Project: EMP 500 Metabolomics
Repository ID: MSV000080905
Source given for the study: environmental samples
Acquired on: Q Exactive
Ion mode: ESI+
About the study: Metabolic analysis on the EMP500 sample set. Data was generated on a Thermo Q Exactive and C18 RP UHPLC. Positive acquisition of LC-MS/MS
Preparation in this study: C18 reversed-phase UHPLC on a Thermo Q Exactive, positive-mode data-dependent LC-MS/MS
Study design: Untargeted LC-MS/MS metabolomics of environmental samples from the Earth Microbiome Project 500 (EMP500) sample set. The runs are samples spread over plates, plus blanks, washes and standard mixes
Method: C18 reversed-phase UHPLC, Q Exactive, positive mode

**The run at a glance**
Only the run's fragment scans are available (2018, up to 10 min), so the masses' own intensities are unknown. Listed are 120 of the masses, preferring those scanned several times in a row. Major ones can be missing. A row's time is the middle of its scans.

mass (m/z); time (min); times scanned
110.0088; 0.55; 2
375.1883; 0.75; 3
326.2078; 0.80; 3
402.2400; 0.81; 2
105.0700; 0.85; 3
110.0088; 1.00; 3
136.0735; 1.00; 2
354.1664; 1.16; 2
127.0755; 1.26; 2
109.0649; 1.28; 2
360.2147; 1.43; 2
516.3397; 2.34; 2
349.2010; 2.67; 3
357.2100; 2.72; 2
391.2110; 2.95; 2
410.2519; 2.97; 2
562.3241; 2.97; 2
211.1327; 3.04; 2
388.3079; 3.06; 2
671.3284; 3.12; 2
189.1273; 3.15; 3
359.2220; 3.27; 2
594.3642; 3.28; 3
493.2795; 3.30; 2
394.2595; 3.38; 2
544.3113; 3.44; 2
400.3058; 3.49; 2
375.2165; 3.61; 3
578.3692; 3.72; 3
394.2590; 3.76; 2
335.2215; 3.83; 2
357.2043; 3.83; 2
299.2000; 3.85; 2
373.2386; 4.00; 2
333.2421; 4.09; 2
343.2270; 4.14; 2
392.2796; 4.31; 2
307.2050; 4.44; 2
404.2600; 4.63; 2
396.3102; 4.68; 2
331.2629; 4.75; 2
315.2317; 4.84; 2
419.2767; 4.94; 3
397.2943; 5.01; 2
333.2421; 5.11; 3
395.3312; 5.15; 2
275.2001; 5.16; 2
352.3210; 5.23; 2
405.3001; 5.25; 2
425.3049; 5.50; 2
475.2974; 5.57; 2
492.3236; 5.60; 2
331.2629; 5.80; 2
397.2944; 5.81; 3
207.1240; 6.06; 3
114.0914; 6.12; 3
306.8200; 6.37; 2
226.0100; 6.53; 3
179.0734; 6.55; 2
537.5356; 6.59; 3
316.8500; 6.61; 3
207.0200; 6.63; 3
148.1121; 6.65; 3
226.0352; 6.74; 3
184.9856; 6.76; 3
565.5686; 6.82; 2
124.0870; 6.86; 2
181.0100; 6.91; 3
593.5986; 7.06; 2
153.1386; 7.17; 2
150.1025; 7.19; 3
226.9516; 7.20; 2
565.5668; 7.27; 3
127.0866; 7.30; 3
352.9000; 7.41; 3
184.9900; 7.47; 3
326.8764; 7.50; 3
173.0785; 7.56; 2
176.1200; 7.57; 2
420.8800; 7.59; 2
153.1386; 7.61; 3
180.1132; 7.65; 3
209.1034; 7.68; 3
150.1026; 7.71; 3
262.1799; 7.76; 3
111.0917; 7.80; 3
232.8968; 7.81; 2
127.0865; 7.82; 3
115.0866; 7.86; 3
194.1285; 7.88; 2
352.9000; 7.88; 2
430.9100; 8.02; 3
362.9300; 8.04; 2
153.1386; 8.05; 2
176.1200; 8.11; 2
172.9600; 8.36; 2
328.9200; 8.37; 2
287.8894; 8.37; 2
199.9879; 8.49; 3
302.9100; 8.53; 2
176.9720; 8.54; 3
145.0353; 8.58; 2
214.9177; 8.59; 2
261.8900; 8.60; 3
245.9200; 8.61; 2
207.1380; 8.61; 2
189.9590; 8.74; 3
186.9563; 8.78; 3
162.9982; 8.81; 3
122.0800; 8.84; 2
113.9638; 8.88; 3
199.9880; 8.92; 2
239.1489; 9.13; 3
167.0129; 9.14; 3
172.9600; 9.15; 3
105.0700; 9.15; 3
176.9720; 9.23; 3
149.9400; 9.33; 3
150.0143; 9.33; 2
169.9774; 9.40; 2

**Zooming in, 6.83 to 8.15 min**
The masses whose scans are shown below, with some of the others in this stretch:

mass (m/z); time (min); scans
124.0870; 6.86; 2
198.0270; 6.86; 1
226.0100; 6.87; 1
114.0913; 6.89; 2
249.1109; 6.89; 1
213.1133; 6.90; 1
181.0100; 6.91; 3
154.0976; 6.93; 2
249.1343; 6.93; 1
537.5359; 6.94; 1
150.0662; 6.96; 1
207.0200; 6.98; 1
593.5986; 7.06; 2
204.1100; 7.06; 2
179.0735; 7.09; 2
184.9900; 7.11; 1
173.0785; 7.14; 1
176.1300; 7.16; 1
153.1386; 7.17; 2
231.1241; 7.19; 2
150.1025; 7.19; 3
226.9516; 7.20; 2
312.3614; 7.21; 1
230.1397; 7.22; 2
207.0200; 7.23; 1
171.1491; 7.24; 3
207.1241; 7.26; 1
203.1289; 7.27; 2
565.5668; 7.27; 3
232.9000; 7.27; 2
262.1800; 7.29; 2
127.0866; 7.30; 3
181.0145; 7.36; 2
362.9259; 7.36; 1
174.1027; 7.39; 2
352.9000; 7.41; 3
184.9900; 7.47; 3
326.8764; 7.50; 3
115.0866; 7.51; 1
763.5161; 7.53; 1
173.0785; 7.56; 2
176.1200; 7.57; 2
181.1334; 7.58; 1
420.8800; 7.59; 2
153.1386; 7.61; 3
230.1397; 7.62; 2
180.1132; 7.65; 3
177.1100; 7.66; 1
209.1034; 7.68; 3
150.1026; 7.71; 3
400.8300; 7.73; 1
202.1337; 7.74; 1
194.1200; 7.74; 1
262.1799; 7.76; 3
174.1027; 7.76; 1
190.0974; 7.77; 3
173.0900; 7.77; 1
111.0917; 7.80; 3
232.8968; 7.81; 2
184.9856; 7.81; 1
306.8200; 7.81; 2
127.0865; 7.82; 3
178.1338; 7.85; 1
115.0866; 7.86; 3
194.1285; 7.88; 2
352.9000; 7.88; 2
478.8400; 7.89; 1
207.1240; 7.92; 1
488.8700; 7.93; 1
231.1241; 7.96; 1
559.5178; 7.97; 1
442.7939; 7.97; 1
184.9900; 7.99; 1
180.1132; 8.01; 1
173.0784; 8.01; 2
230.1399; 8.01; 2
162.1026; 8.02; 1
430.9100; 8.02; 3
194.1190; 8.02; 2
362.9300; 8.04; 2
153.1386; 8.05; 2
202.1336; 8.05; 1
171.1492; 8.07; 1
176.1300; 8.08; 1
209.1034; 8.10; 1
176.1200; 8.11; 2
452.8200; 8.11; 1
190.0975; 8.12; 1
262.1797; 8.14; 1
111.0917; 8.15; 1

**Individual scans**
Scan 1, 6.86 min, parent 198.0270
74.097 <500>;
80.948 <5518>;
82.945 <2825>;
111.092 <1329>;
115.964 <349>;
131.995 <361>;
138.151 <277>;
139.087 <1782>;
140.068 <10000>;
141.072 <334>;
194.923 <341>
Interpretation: Not annotated.

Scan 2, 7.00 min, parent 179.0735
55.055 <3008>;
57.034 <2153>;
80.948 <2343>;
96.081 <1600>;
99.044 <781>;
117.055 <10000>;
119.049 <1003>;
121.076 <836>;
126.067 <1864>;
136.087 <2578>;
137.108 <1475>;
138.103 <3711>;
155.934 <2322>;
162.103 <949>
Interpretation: Tentative composition C7H15O3S+.

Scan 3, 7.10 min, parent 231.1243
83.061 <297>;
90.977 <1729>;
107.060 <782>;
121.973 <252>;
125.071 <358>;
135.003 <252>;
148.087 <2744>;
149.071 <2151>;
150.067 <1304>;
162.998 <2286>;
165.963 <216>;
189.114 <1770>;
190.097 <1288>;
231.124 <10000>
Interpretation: Composition C12H15N4O+; not identified further. This scan alone may not settle the call. (p = 0.95).
Annotated peaks:
- 83.061 C4H7N2+
- 107.060 C6H7N2+
- 125.071 C6H9N2O+
- 148.087 C8H10N3+ (C4H5NO lost)
- 149.071 C8H9N2O+ (C4H6N2 lost)
- 150.067 C7H8N3O+ (C5H7N lost)
- 189.114 C10H13N4+ (C2H2O lost)
- 190.097 C10H12N3O+ (C2H3N lost)
- 231.124 C12H15N4O+ (precursor)

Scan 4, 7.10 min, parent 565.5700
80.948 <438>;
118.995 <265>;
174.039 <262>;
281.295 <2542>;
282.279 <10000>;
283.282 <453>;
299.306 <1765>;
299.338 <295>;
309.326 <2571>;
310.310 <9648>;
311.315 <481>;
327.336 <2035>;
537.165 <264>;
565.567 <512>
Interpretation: [M+H]+ of C36H72N2O2; probably N-[2-(hexadecanoylamino)ethyl]octadecanamide, CCCCCCCCCCCCCCCCCC(=O)NCCNC(=O)CCCCCCCCCCCCCCC or a near isomer. (p = 0.73). Likely class: Fatty Acyls.
Annotated peaks:
- 281.295 C18H37N2+
- 282.279 C18H36NO+
- 299.306 C18H39N2O+
- 309.326 C20H41N2+
- 310.310 C20H40NO+
- 327.336 C20H43N2O+
- 565.567 C36H73N2O2+ (precursor)

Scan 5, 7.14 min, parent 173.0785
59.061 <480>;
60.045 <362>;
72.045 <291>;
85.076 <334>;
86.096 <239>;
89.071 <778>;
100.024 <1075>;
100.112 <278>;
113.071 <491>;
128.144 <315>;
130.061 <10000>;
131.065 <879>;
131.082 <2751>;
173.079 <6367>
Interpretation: No confident match or formula.

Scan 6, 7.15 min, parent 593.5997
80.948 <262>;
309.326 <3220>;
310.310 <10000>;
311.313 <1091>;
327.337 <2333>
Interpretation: [M+H]+ of C38H76N2O2; probably CCCCCCCCCCCCCCCCCC(=O)NCCNC(=O)CCCCCCCCCCCCCCCCC or a near isomer. (p = 0.75). Likely class: Fatty Acyls.
Annotated peaks:
- 309.326 C20H41N2+
- 310.310 C20H40NO+
- 327.337 C20H43N2O+

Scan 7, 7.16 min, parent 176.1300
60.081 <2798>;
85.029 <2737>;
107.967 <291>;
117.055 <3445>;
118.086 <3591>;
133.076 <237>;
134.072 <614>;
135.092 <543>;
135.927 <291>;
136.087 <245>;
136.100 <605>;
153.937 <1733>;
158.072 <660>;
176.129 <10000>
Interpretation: Fragments with one fitting formula: 135.092 C8H11N2+, 133.076 C8H9N2+, 118.086 C5H12NO2+, 117.055 C5H9O3+, 60.081 C3H10N+.

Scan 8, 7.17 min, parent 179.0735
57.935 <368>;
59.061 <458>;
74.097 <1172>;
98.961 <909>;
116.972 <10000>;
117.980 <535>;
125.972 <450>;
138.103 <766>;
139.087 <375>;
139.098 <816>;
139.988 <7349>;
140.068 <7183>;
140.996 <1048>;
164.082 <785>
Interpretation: Tentative composition C7H15O3S+. This scan alone may not settle the call. Some main peaks are unassigned, so the spectrum may be mixed.

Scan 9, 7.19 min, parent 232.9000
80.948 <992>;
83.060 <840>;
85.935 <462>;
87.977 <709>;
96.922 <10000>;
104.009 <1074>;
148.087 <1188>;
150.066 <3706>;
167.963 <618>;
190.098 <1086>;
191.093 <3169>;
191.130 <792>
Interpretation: Not annotated.

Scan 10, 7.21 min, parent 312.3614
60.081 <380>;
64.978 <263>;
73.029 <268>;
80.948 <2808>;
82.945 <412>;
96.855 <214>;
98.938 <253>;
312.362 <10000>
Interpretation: Fragments with one fitting formula: 73.029 C3H5O2+, 60.081 C3H10N+.

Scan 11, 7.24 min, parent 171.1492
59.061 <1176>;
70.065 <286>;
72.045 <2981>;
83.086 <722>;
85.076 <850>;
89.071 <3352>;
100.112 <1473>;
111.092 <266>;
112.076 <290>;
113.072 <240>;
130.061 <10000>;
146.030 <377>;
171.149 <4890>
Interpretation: Ion C9H19N2O+, likely [M+H]+ of C9H18N2O; structure open.

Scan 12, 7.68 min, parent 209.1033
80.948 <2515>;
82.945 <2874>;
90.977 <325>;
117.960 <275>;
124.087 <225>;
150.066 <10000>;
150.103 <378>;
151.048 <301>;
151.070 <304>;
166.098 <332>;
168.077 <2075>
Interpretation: Tentative composition C9H13N4O2+. (p = 0.63).
Annotated peaks:
- 150.066 C7H8N3O+ (C2H5NO lost)
- 168.077 C7H10N3O2+ (C2H3N lost)

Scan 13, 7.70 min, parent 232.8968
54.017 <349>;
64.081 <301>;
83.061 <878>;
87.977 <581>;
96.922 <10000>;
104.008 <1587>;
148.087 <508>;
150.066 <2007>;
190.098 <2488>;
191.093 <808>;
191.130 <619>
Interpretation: Likely salt cluster ion: C2O2ClF3Na2K+. (p = 0.95)

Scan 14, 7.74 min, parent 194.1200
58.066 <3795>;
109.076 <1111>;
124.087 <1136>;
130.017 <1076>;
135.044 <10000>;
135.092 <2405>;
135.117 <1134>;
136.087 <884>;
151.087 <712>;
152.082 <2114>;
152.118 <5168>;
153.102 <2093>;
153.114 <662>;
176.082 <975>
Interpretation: Fragments with one fitting formula: 58.066 C3H8N+.

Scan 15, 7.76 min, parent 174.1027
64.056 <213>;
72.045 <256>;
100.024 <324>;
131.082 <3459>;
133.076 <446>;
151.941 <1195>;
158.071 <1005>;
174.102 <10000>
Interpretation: Tentative composition C10H12N3+.

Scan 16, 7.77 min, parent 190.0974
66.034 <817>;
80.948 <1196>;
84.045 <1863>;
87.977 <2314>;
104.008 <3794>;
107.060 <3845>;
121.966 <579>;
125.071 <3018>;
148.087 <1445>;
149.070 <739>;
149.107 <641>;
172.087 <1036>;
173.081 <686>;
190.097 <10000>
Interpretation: Tentative composition C10H12N3O+. (p = 0.66).
Annotated peaks:
- 66.034 C4H4N+
- 84.045 C4H6NO+
- 107.060 C6H7N2+ (C4H5NO lost)
- 125.071 C6H9N2O+ (C4H3N lost)
- 148.087 C8H10N3+ (C2H2O lost)
- 149.070 C8H9N2O+ (C2H3N lost)
- 172.087 C10H10N3+ (H2O lost)
- 190.097 C10H12N3O+ (precursor)
Structure candidates for C10H11N3O [M+H]+, most likely first:
- Cc1cc(C)n2c(=O)cc(C)nc2n1 (in silico): 0.11
- something else: 0.89

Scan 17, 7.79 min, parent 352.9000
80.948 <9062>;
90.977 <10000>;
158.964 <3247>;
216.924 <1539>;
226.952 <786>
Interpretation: Reads as inorganic or metal-containing ion. (p = 0.80)

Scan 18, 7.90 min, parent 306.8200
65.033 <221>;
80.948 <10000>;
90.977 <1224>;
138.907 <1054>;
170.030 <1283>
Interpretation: Reads as inorganic or metal-containing ion. (p = 0.80)

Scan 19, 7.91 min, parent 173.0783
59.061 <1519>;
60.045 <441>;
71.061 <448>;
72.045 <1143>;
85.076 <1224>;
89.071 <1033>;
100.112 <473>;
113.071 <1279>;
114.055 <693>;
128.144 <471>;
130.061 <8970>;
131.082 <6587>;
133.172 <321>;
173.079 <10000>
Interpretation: Fragments with one fitting formula: 114.055 C5H8NO2+, 113.071 C5H9N2O+.

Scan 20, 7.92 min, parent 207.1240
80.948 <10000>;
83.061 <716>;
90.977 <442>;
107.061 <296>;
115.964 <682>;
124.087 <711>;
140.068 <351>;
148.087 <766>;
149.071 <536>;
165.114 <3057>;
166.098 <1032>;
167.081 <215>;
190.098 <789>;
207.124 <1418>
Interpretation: Composition C10H15N4O+; not identified further. Some main peaks are unassigned, so the spectrum may be mixed.

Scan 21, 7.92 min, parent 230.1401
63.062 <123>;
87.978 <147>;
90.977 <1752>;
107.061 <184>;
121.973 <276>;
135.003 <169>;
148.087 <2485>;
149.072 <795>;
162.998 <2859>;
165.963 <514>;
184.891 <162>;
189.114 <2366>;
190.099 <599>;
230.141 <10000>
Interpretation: Tentative composition C12H16N5+. This scan alone may not settle the call.

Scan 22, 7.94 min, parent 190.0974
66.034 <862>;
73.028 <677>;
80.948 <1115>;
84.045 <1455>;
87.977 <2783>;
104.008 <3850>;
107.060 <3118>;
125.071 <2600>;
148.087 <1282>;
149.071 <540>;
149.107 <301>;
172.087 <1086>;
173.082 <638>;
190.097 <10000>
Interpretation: Tentative composition C10H12N3O+. (p = 0.66).
Annotated peaks:
- 66.034 C4H4N+
- 84.045 C4H6NO+
- 107.060 C6H7N2+ (C4H5NO lost)
- 125.071 C6H9N2O+ (C4H3N lost)
- 148.087 C8H10N3+ (C2H2O lost)
- 149.071 C8H9N2O+ (C2H3N lost)
- 172.087 C10H10N3+ (H2O lost)
- 190.097 C10H12N3O+ (precursor)
Structure candidates for C10H11N3O [M+H]+, most likely first:
- Cc1cc(C)n2c(=O)cc(C)nc2n1 (in silico): 0.11
- something else: 0.89

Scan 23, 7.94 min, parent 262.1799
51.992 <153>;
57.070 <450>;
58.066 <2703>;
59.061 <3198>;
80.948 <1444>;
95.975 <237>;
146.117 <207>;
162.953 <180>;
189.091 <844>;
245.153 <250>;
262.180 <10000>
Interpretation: Composition C16H24NO2+; not identified further. This scan alone may not settle the call.

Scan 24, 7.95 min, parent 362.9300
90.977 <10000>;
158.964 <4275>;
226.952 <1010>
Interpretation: Reads as salt cluster ion. (p = 0.97)

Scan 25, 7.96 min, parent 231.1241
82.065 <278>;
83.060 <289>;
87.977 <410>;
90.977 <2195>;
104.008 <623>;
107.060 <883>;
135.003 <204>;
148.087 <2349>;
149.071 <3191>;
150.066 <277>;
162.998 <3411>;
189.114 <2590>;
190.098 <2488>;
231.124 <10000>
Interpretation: Composition C12H15N4O+; not identified further. This scan alone may not settle the call. (p = 0.97).
Annotated peaks:
- 82.065 C5H8N+
- 83.060 C4H7N2+
- 107.060 C6H7N2+
- 148.087 C8H10N3+ (C4H5NO lost)
- 149.071 C8H9N2O+ (C4H6N2 lost)
- 150.066 C7H8N3O+ (C5H7N lost)
- 189.114 C10H13N4+ (C2H2O lost)
- 190.098 C10H12N3O+ (C2H3N lost)
- 231.124 C12H15N4O+ (precursor)

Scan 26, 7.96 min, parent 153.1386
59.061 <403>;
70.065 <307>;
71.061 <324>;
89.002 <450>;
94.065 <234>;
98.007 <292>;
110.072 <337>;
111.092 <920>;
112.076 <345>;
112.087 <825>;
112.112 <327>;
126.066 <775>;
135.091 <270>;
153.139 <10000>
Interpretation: Tentative composition C9H17N2+.

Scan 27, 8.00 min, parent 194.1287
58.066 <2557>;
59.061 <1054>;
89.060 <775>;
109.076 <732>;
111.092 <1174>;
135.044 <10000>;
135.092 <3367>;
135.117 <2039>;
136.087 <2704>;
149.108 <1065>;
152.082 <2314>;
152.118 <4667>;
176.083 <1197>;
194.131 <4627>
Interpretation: Ion C10H16N3O+, likely [M+H]+ of C10H15N3O; structure open. This scan alone may not settle the call. (p = 0.78).
Annotated peaks:
- 58.066 C3H8N+
- 59.061 C2H7N2+
- 109.076 C6H9N2+ (C4H7NO lost)
- 111.092 C6H11N2+ (C4H5NO lost)
- 135.092 C8H11N2+ (C2H5NO lost)
- 136.087 C7H10N3+ (C3H6O lost)
- 149.108 C9H13N2+ (CH3NO lost)
- 152.082 C7H10N3O+ (C3H6 lost)
- 152.118 C8H14N3+ (C2H2O lost)
- 194.131 C10H16N3O+ (precursor)

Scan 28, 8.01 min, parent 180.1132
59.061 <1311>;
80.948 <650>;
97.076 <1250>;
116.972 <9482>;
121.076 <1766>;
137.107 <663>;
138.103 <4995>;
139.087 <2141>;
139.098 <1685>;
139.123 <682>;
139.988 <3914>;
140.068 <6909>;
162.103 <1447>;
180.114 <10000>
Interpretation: Ion C9H14N3O+, likely [M+H]+ of C9H13N3O; structure open.

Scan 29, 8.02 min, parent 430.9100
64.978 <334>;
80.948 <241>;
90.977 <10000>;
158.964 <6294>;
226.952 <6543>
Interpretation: Reads as salt cluster ion. (p = 0.80)

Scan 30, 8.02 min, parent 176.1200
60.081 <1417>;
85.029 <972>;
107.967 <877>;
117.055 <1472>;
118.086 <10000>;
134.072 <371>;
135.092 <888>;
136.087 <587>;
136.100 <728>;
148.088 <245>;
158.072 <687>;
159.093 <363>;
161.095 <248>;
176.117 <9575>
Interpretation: Reads as inorganic or metal-containing ion. This scan alone may not settle the call. (p = 0.71)

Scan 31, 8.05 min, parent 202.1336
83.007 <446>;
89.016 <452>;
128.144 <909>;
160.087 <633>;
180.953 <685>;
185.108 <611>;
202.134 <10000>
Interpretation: Tentative composition C12H16N3+.

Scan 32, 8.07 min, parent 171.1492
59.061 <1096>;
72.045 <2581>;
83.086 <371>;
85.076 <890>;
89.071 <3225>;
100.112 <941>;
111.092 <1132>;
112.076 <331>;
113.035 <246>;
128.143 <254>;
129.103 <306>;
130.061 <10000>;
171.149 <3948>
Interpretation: Ion C9H19N2O+, likely [M+H]+ of C9H18N2O; structure open.

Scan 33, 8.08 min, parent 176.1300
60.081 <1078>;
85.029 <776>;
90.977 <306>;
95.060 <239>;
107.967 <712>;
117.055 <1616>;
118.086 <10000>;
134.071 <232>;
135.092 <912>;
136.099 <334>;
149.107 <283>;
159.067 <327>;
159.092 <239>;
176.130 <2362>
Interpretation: Fragments with one fitting formula: 135.092 C8H11N2+, 118.086 C5H12NO2+, 117.055 C5H9O3+, 60.081 C3H10N+.

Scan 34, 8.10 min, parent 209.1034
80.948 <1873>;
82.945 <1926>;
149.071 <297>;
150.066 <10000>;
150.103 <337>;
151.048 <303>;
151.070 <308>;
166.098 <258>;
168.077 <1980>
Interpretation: Tentative composition C9H13N4O2+. (p = 0.63).
Annotated peaks:
- 150.066 C7H8N3O+ (C2H5NO lost)
- 168.077 C7H10N3O2+ (C2H3N lost)

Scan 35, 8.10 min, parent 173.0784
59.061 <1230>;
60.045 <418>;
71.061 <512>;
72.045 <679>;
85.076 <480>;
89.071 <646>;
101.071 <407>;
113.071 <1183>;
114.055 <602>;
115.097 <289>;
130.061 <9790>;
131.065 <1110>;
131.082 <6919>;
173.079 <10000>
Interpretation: Fragments with one fitting formula: 114.055 C5H8NO2+, 113.071 C5H9N2O+, 71.061 C3H7N2+.

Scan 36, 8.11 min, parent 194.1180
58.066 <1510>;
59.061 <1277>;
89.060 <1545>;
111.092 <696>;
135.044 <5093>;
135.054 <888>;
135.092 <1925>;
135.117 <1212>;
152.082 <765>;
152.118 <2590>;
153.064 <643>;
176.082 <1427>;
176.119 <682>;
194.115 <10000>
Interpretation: Mass differences fit C3H9N to 135.044. Fragments with one fitting formula: 135.117 C10H15+, 135.092 C8H11N2+, 89.060 C4H9O2+, 59.061 C2H7N2+, 58.066 C3H8N+. Commonly read as 89.060 (polyethylene glycol unit), though other structures fit.

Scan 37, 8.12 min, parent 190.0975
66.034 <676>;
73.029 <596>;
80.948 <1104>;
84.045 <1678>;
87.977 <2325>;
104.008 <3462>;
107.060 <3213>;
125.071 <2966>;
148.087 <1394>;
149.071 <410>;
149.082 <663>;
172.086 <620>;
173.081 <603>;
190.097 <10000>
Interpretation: Tentative composition C10H12N3O+. (p = 0.66).
Annotated peaks:
- 66.034 C4H4N+
- 84.045 C4H6NO+
- 107.060 C6H7N2+ (C4H5NO lost)
- 125.071 C6H9N2O+ (C4H3N lost)
- 148.087 C8H10N3+ (C2H2O lost)
- 149.071 C8H9N2O+ (C2H3N lost)
- 172.086 C10H10N3+ (H2O lost)
- 190.097 C10H12N3O+ (precursor)
Structure candidates for C10H11N3O [M+H]+, most likely first:
- Cc1cc(C)n2c(=O)cc(C)nc2n1 (in silico): 0.11
- something else: 0.89

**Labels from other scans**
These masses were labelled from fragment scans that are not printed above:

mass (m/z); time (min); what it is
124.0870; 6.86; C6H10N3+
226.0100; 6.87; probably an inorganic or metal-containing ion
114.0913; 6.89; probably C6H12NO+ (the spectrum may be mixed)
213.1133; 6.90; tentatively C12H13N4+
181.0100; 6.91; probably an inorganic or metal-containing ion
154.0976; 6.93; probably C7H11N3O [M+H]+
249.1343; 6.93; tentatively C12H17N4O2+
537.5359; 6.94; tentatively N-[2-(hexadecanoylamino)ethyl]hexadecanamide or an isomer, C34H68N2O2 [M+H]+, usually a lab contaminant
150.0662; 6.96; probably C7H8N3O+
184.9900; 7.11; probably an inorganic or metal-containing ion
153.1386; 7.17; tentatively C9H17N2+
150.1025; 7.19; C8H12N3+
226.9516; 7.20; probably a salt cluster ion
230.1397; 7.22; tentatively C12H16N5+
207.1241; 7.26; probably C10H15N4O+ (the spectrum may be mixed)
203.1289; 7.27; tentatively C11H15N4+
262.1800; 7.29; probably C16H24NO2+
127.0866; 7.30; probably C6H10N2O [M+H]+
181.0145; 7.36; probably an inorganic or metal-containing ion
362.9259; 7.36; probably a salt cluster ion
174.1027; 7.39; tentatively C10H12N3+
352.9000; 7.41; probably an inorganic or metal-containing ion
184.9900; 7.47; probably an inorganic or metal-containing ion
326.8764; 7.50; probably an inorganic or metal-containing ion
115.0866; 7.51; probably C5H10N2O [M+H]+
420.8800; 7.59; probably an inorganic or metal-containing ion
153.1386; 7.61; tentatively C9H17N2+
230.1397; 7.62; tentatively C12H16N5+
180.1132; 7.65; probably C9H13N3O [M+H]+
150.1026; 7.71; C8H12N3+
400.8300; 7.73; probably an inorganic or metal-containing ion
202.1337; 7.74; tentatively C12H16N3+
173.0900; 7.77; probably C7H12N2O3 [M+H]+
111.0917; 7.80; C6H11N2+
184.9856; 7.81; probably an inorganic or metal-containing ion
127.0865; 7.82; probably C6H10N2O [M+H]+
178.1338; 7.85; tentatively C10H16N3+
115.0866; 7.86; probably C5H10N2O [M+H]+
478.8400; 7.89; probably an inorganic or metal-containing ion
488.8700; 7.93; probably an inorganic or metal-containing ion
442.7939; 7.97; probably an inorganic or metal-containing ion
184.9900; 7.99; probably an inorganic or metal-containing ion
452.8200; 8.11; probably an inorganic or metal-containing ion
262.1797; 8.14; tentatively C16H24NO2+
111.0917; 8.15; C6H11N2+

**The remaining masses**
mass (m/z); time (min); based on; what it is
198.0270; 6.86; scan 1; unlabelled
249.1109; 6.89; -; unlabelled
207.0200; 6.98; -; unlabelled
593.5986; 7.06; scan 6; likely CCCCCCCCCCCCCCCCCC(=O)NCCNC(=O)CCCCCCCCCCCCCCCCC or an isomer, C38H76N2O2 [M+H]+, usually a lab contaminant
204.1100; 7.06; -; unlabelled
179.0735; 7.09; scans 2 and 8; tentatively C7H15O3S+
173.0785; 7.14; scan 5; unlabelled
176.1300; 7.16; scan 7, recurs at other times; unlabelled (perhaps background, or a peak's tail)
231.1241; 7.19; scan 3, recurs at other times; probably C12H15N4O+ (perhaps background, or a peak's tail)
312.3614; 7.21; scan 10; unlabelled
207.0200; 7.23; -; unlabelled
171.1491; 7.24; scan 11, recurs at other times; probably C9H18N2O [M+H]+ (perhaps background, or a peak's tail)
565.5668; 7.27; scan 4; likely N-[2-(hexadecanoylamino)ethyl]octadecanamide or an isomer, C36H72N2O2 [M+H]+, usually a lab contaminant
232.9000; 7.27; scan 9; unlabelled
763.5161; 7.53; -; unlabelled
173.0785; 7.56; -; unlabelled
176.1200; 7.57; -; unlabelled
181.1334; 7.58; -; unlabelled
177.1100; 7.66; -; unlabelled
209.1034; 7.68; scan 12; tentatively C9H13N4O2+
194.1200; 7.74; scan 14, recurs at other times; unlabelled (perhaps background, or a peak's tail)
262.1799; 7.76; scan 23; probably C16H24NO2+
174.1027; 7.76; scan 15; tentatively C10H12N3+
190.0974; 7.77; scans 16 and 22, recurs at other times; tentatively C10H12N3O+ (perhaps background, or a peak's tail)
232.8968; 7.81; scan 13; probably a salt cluster ion
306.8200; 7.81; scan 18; probably an inorganic or metal-containing ion
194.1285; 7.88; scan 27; probably C10H15N3O [M+H]+
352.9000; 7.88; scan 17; probably an inorganic or metal-containing ion
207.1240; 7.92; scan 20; probably C10H15N4O+ (the spectrum may be mixed)
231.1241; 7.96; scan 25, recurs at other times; probably C12H15N4O+ (perhaps background, or a peak's tail)
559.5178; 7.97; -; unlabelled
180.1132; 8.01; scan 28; probably C9H13N3O [M+H]+
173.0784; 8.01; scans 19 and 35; unlabelled
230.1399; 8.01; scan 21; tentatively C12H16N5+
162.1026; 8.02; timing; probably [M+H-H2O]+ of the molecule that gives 180.1132 (C9H13N3O)
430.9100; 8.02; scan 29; probably a salt cluster ion
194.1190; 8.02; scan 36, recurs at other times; unlabelled (perhaps background, or a peak's tail)
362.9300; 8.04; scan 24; probably a salt cluster ion
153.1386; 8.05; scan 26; tentatively C9H17N2+
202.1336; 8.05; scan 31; tentatively C12H16N3+
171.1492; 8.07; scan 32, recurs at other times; probably C9H18N2O [M+H]+ (perhaps background, or a peak's tail)
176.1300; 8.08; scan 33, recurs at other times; unlabelled (perhaps background, or a peak's tail)
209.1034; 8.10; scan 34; tentatively C9H13N4O2+
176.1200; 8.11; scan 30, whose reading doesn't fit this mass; unlabelled
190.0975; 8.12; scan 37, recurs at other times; tentatively C10H12N3O+ (perhaps background, or a peak's tail)

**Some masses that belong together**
- At 8.01 min, 2 masses probably come from one molecule, C9H13N3O: 180.1132 [M+H]+ and 162.1026 [M+H-H2O]+.